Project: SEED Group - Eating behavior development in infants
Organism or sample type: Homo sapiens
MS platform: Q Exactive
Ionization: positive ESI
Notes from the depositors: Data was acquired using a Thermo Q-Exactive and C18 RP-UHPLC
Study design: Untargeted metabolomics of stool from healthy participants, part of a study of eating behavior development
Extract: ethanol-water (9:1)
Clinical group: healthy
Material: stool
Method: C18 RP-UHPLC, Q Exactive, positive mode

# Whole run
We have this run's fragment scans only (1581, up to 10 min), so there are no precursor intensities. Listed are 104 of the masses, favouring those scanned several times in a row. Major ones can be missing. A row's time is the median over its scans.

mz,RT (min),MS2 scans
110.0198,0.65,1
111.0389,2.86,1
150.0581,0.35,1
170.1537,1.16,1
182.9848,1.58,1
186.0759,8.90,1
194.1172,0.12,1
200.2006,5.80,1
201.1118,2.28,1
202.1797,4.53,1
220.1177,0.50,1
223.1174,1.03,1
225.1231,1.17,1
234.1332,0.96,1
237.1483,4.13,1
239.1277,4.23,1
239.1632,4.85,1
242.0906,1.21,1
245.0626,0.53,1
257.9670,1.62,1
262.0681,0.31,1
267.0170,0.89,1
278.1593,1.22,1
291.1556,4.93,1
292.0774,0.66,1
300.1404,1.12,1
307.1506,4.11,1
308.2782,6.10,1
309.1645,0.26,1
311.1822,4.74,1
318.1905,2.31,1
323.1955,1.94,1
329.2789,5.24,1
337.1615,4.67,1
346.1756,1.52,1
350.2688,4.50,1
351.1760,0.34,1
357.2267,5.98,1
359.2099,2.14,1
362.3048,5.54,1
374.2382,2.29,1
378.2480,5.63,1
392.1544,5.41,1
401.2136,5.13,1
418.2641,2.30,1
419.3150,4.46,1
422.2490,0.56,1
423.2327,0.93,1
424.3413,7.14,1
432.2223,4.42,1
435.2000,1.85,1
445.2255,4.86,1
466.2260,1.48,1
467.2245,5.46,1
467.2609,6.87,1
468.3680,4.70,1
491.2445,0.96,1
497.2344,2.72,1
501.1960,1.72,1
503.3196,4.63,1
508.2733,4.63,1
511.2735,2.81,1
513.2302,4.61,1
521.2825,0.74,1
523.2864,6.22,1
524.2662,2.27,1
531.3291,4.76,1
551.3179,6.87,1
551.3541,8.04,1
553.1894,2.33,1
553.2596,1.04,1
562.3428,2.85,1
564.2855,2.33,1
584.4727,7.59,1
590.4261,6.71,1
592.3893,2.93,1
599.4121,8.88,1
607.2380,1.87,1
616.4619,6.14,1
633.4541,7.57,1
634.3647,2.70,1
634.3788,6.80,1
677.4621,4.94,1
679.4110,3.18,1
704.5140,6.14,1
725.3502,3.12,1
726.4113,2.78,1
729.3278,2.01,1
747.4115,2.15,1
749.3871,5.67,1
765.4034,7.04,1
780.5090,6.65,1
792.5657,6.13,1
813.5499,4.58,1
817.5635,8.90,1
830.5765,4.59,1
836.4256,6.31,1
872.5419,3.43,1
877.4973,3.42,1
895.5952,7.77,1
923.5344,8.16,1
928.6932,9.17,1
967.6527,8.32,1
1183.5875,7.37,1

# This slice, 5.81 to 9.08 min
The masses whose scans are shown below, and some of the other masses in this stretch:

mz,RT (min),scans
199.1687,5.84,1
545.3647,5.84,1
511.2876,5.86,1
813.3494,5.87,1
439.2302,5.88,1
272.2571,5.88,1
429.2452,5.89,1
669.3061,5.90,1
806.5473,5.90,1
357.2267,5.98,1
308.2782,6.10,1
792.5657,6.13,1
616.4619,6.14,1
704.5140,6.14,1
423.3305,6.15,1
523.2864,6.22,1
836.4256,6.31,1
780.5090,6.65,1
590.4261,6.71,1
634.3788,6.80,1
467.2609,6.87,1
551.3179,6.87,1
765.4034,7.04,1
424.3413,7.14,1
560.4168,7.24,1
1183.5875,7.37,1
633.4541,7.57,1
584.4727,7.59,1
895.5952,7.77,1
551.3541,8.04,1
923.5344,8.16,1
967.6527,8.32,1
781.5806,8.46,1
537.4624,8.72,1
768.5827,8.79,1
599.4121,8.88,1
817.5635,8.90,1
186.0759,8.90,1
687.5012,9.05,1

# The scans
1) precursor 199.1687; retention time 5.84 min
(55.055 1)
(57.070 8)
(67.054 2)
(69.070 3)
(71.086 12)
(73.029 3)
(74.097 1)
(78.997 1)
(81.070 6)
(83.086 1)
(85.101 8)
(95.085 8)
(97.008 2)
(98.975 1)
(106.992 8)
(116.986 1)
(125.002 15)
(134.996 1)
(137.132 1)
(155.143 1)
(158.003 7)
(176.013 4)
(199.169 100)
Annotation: Best ion formula, uncertain: C12H23O2+. Possibly formed in the source.
Assigned peaks: 55.055 C4H7+; 57.070 C4H9+; 67.054 C5H7+; 69.070 C5H9+; 71.086 C5H11+; 73.029 C3H5O2+; 81.070 C6H9+; 83.086 C6H11+; 85.101 C6H13+; 95.085 C7H11+; 137.132 C10H17+ (loss of C2H6O2); 155.143 C10H19O+ (loss of C2H4O); 199.169 precursor

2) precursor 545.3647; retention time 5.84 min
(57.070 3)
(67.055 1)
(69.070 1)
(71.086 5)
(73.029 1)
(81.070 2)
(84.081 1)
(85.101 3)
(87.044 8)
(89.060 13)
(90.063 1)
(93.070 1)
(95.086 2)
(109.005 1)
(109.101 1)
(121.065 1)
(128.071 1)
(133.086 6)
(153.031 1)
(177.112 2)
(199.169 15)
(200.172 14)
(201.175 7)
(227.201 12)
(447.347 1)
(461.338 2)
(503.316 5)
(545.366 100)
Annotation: Best ion formula, uncertain: C27H54NaO9+.
Ranked candidates for C27H54O9 [M+Na]+: CCCCCCCCCC(=O)OCCOCCOCCOCCOCCOCCOCCOC(C)C, p=0.29; CCCCCCCCCCCC(=O)OCCOCCOCCOCCOCCOCCOCCOC, p=0.09; heptacos-1-ene-4,6,8,10,12,14,16,18,24-nonol, C=CCC(O)CC(O)CC(O)CC(O)CC(O)CC(O)CC(O)CC(O)CCCCCC(O)CCC, p=0.04; none of these, p=0.58
Assigned peaks: 57.070 C4H9+; 67.055 C5H7+; 69.070 C5H9+; 71.086 C5H11+; 73.029 C3H5O2+; 81.070 C6H9+; 85.101 C6H13+; 87.044 C4H7O2+; 89.060 C4H9O2+; 93.070 C7H9+; 95.086 C7H11+; 109.101 C8H13+; 121.065 C8H9O+; 177.112 C8H17O4+; 199.169 C12H23O2+; 227.201 C14H27O2+; 503.316 C24H48NaO9+ (loss of C3H6); 545.366 precursor

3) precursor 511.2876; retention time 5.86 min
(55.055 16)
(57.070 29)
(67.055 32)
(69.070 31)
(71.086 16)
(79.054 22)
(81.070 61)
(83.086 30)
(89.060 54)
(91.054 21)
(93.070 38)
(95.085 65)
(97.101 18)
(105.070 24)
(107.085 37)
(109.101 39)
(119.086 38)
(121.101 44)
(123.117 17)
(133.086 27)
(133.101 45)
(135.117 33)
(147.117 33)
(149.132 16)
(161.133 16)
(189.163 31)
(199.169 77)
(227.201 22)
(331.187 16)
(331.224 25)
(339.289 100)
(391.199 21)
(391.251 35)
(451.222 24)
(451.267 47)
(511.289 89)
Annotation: Best ion formula, uncertain: C26H40N4NaO5+. This spectrum alone may not be enough to confirm it.
Assigned peaks: 55.055 C4H7+; 57.070 C4H9+; 67.055 C5H7+; 69.070 C5H9+; 71.086 C5H11+; 79.054 C6H7+; 81.070 C6H9+; 83.086 C6H11+; 91.054 C7H7+; 93.070 C7H9+; 95.085 C7H11+; 97.101 C7H13+; 105.070 C8H9+; 107.085 C8H11+; 109.101 C8H13+; 119.086 C9H11+; 121.101 C9H13+; 123.117 C9H15+; 135.117 C10H15+; 147.117 C11H15+; 149.132 C11H17+; 161.133 C12H17+; 189.163 C14H21+; 199.169 C12H23O2+; 227.201 C14H27O2+; 331.187 C18H28NaO4+; 331.224 C19H32NaO3+; 451.267 C24H36N4NaO3+ (loss of C2H4O2); 511.289 precursor

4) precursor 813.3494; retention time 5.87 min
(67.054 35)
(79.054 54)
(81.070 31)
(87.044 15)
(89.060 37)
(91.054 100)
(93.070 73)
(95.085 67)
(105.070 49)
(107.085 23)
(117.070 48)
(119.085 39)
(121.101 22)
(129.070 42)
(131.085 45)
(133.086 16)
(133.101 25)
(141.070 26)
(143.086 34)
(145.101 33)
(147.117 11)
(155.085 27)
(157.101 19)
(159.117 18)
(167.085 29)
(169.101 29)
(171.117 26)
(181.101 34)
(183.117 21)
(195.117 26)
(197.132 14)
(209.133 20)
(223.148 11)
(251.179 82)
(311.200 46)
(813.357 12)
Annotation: Low-mass fragments fit 171.117 C13H15+, 169.101 C13H13+, 159.117 C12H15+, 157.101 C12H13+, 155.085 C12H11+, 147.117 C11H15+, 145.101 C11H13+, 143.086 C11H11+, 141.070 C11H9+, 131.085 C10H11+, 129.070 C10H9+, 121.101 C9H13+, 119.085 C9H11+, 117.070 C9H9+, 107.085 C8H11+, 105.070 C8H9+, 95.085 C7H11+, 93.070 C7H9+, 91.054 C7H7+, 89.060 C4H9O2+, 87.044 C4H7O2+, 81.070 C6H9+, 79.054 C6H7+, 67.054 C5H7+. Commonly read as 91.054 (benzyl or tropylium), 89.060 (polyethylene glycol unit), though other structures fit.

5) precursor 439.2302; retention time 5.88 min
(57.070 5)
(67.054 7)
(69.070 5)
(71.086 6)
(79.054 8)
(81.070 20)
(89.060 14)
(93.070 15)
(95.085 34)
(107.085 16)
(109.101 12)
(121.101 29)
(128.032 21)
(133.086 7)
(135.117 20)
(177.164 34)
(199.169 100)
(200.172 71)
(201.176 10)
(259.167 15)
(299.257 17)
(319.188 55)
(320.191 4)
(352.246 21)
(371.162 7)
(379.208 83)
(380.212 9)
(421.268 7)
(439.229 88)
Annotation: Best ion formula, uncertain: C21H36NaO8+.
Assigned peaks: 57.070 C4H9+; 67.054 C5H7+; 69.070 C5H9+; 71.086 C5H11+; 79.054 C6H7+; 81.070 C6H9+; 89.060 C4H9O2+; 93.070 C7H9+; 95.085 C7H11+; 107.085 C8H11+; 109.101 C8H13+; 121.101 C9H13+; 135.117 C10H15+; 177.164 C13H21+; 199.169 C12H23O2+; 259.167 C15H24NaO2+; 299.257 C18H35O3+; 319.188 C17H28NaO4+; 379.208 C19H32NaO6+ (loss of C2H4O2); 439.229 precursor

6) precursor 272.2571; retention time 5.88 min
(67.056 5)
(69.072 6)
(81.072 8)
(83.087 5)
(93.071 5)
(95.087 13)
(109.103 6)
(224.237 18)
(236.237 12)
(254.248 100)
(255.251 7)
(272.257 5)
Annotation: C16H34NO2+; most likely C16H33NO2 as [M+H]+. No structure assigned. A better scan would help confirm this.
Assigned peaks: 224.237 C15H30N+ (loss of CH4O2); 236.237 C16H30N+ (loss of 2 H2O); 254.248 C16H32NO+ (loss of H2O); 272.257 precursor

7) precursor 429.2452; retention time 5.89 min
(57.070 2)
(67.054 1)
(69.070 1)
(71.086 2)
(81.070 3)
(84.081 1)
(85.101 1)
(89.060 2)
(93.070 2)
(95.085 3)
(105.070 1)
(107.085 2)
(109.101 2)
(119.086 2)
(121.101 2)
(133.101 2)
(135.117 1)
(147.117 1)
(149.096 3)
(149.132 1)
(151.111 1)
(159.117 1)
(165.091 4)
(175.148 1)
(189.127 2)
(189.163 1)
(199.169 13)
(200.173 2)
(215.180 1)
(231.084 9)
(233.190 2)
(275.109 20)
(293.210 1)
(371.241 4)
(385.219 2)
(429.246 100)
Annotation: [M+Na]+ of C20H38O8; best candidate, uncertain: CCCCCCCCCC(=O)OCCOCCOCCOCCOCC(=O)O.
Ranked candidates for C20H38O8 [M+Na]+: CCCCCCCCCC(=O)OCCOCCOCCOCCOCC(=O)O, p=0.57; none of these, p=0.43
Assigned peaks: 57.070 C4H9+; 67.054 C5H7+; 69.070 C5H9+; 71.086 C5H11+; 81.070 C6H9+; 85.101 C6H13+; 89.060 C4H9O2+; 93.070 C7H9+; 95.085 C7H11+; 105.070 C8H9+; 107.085 C8H11+; 109.101 C8H13+; 119.086 C9H11+; 121.101 C9H13+; 135.117 C10H15+; 147.117 C11H15+; 149.096 C10H13O+; 149.132 C11H17+; 151.111 C10H15O+; 159.117 C12H15+; 165.091 C10H13O2+; 175.148 C13H19+; 189.127 C13H17O+; 189.163 C14H21+; 199.169 C12H23O2+; 215.180 C16H23+; 231.084 C8H16NaO6+; 233.190 C16H25O+; 275.109 C10H20NaO7+; 293.210 C18H29O3+; 371.241 C18H36NaO6+ (loss of C2H2O2); 385.219 C18H34NaO7+ (loss of C2H4O); 429.246 precursor

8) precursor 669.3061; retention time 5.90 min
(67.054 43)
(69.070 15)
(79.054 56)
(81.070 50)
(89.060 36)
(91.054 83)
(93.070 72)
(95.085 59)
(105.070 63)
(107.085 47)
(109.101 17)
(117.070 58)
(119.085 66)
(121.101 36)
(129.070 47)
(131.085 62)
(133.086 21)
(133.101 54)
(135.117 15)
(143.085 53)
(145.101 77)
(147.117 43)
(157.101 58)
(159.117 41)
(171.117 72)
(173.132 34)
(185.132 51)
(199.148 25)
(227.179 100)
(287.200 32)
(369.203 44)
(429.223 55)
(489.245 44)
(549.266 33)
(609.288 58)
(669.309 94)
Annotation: Precursor loses C6H12O6 to 489.245. Low-mass fragments fit 173.132 C13H17+, 171.117 C13H15+, 159.117 C12H15+, 157.101 C12H13+, 147.117 C11H15+, 145.101 C11H13+, 143.085 C11H11+, 135.117 C10H15+, 131.085 C10H11+, 129.070 C10H9+, 121.101 C9H13+, 119.085 C9H11+, 117.070 C9H9+, 109.101 C8H13+, 107.085 C8H11+, 105.070 C8H9+, 95.085 C7H11+, 93.070 C7H9+, 91.054 C7H7+, 89.060 C4H9O2+, 81.070 C6H9+, 79.054 C6H7+, 69.070 C5H9+, 67.054 C5H7+. Commonly read as 91.054 (benzyl or tropylium), 89.060 (polyethylene glycol unit), though other structures fit. Candidate ion formulas, none certain: C28H49N2O16+, score 0.45.

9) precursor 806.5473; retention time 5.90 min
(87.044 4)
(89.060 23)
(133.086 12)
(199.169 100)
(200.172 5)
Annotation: [M+NH4]+ of C38H76O16, probably CCCCCCCCCC(=O)OCCOCCOCCOCCOCCOCCOCCOCCOCCOCCOCCOCCOCCOCCO.
Ranked candidates for C38H76O16 [M+NH4]+: CCCCCCCCCC(=O)OCCOCCOCCOCCOCCOCCOCCOCCOCCOCCOCCOCCOCCOCCO, p=0.73; none of these, p=0.27
Assigned peaks: 87.044 C4H7O2+; 89.060 C4H9O2+ (piece *CCOCCO); 199.169 C12H23O2+ (piece *CCOC(=O)CCCCCCCCC)

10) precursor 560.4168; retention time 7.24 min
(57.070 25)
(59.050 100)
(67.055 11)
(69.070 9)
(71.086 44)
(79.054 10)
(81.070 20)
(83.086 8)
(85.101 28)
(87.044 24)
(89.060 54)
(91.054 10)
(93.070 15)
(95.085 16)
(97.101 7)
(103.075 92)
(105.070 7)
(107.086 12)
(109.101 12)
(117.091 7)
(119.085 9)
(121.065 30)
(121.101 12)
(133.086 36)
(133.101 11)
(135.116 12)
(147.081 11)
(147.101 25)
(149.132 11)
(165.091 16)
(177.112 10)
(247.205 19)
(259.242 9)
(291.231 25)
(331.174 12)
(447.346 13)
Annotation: [M+NH4]+ of C30H54O8; a weak lead is CCCCCCCCCc1ccc(OCCOCCOCCOCCOCCOCCOCCOC)cc1 or something close to it.
Ranked candidates for C30H54O8 [M+NH4]+: CCCCCCCCCc1ccc(OCCOCCOCCOCCOCCOCCOCCOC)cc1, p=0.40; none of these, p=0.60
Assigned peaks: 57.070 C4H9+; 59.050 C3H7O+; 67.055 C5H7+; 69.070 C5H9+; 71.086 C5H11+; 79.054 C6H7+; 81.070 C6H9+; 83.086 C6H11+; 85.101 C6H13+; 87.044 C4H7O2+; 91.054 C7H7+; 93.070 C7H9+; 95.085 C7H11+; 97.101 C7H13+; 103.075 C5H11O2+; 105.070 C8H9+; 107.086 C8H11+; 109.101 C8H13+; 117.091 C6H13O2+; 119.085 C9H11+; 121.065 C8H9O+; 121.101 C9H13+; 135.116 C10H15+; 147.081 C10H11O+; 147.101 C7H15O3+; 149.132 C11H17+; 165.091 C10H13O2+; 247.205 C17H27O+; 259.242 C19H31+; 291.231 C19H31O2+; 331.174 C16H27O7+; 447.346 C28H47O4+

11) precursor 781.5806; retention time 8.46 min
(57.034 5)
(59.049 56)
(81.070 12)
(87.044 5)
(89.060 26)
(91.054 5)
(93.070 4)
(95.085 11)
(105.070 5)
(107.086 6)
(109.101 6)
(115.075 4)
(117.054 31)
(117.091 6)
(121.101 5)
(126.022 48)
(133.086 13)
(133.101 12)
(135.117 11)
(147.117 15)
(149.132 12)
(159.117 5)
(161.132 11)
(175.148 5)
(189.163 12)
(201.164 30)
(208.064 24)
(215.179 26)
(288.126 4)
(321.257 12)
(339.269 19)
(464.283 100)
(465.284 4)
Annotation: Low-mass fragments fit 161.132 C12H17+, 159.117 C12H15+, 149.132 C11H17+, 147.117 C11H15+, 135.117 C10H15+, 121.101 C9H13+, 117.091 C6H13O2+, 117.054 C5H9O3+, 109.101 C8H13+, 107.086 C8H11+, 95.085 C7H11+, 89.060 C4H9O2+, 87.044 C4H7O2+, 81.070 C6H9+, 59.049 C3H7O+. Commonly read as 89.060 (polyethylene glycol unit), though other structures fit.

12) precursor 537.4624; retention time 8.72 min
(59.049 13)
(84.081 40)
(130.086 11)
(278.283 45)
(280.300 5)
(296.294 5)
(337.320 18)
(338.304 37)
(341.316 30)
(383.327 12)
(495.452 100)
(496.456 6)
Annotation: Precursor loses C2H2O to 495.452. Candidate ion formulas, none certain: C32H61N2O4+, score 0.71. If right, neutral C32H60N2O4, [M+H]+. If C32H61N2O4+: assigned product ions: 495.452 C30H59N2O3+, 383.327 C22H43N2O3+, 341.316 C20H41N2O2+, 338.304 C21H40NO2+, 337.320 C21H41N2O+, 296.294 C19H38NO+, 280.300 C19H38N+, 278.283 C19H36N+, 130.086 C6H12NO2+, 84.081 C5H10N+, 59.049 C3H7O+.

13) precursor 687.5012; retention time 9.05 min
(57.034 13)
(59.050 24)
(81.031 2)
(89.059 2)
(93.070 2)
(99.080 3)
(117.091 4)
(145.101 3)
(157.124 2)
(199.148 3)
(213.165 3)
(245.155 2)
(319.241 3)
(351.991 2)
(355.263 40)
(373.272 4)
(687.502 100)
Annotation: C36H72NaO10+; most likely C36H72O10 as [M+Na]+. No structure assigned. Another ion of the same compound would help confirm this.
Assigned peaks: 57.034 C3H5O+; 59.050 C3H7O+; 81.031 C3H6NaO+; 93.070 C7H9+; 99.080 C6H11O+; 117.091 C6H13O2+; 145.101 C11H13+; 199.148 C15H19+; 355.263 C24H35O2+; 687.502 precursor

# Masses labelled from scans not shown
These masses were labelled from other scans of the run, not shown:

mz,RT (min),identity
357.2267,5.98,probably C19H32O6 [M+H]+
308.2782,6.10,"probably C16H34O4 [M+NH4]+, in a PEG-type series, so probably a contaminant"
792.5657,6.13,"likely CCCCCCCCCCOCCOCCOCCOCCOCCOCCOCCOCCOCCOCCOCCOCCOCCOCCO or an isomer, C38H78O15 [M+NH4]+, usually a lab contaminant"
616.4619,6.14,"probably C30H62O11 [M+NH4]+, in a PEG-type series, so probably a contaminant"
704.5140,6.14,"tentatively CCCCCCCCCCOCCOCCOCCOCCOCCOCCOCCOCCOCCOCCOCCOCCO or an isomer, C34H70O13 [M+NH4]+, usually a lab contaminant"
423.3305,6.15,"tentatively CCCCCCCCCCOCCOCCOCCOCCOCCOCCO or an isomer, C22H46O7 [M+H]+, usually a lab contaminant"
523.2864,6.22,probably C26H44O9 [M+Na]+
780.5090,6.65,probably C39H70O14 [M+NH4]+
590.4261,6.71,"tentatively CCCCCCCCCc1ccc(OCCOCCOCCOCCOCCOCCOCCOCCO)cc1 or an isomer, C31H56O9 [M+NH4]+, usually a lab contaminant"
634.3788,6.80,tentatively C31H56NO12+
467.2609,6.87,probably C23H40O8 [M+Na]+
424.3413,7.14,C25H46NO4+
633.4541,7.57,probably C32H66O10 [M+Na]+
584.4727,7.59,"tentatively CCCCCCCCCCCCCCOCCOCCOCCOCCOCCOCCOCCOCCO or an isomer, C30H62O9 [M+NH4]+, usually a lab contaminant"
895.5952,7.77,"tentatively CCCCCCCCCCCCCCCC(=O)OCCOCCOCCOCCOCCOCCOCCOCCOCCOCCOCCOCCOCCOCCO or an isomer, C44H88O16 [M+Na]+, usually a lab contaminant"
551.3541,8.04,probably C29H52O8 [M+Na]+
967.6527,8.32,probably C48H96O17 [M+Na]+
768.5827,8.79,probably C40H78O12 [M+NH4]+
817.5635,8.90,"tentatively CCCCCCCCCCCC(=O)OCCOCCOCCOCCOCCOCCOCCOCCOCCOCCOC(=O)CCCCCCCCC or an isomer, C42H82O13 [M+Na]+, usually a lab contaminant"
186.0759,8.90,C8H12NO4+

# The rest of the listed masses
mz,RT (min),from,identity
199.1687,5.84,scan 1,tentatively C12H23O2+
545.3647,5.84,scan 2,tentatively C27H54NaO9+
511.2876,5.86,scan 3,tentatively C26H40N4NaO5+
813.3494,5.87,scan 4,not assigned
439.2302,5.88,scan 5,tentatively C21H36NaO8+
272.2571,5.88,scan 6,probably C16H33NO2 [M+H]+
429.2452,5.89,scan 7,"tentatively CCCCCCCCCC(=O)OCCOCCOCCOCCOCC(=O)O, C20H38O8 [M+Na]+, usually a lab contaminant"
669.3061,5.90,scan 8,not assigned
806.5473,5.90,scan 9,"likely CCCCCCCCCC(=O)OCCOCCOCCOCCOCCOCCOCCOCCOCCOCCOCCOCCOCCOCCO, C38H76O16 [M+NH4]+, usually a lab contaminant"
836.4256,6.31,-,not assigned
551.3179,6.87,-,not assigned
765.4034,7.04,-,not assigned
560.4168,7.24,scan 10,"tentatively CCCCCCCCCc1ccc(OCCOCCOCCOCCOCCOCCOCCOC)cc1 or an isomer, C30H54O8 [M+NH4]+, usually a lab contaminant"
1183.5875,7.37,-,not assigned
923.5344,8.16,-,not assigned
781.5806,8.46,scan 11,not assigned
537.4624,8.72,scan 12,not assigned
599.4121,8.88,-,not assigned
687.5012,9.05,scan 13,probably C36H72O10 [M+Na]+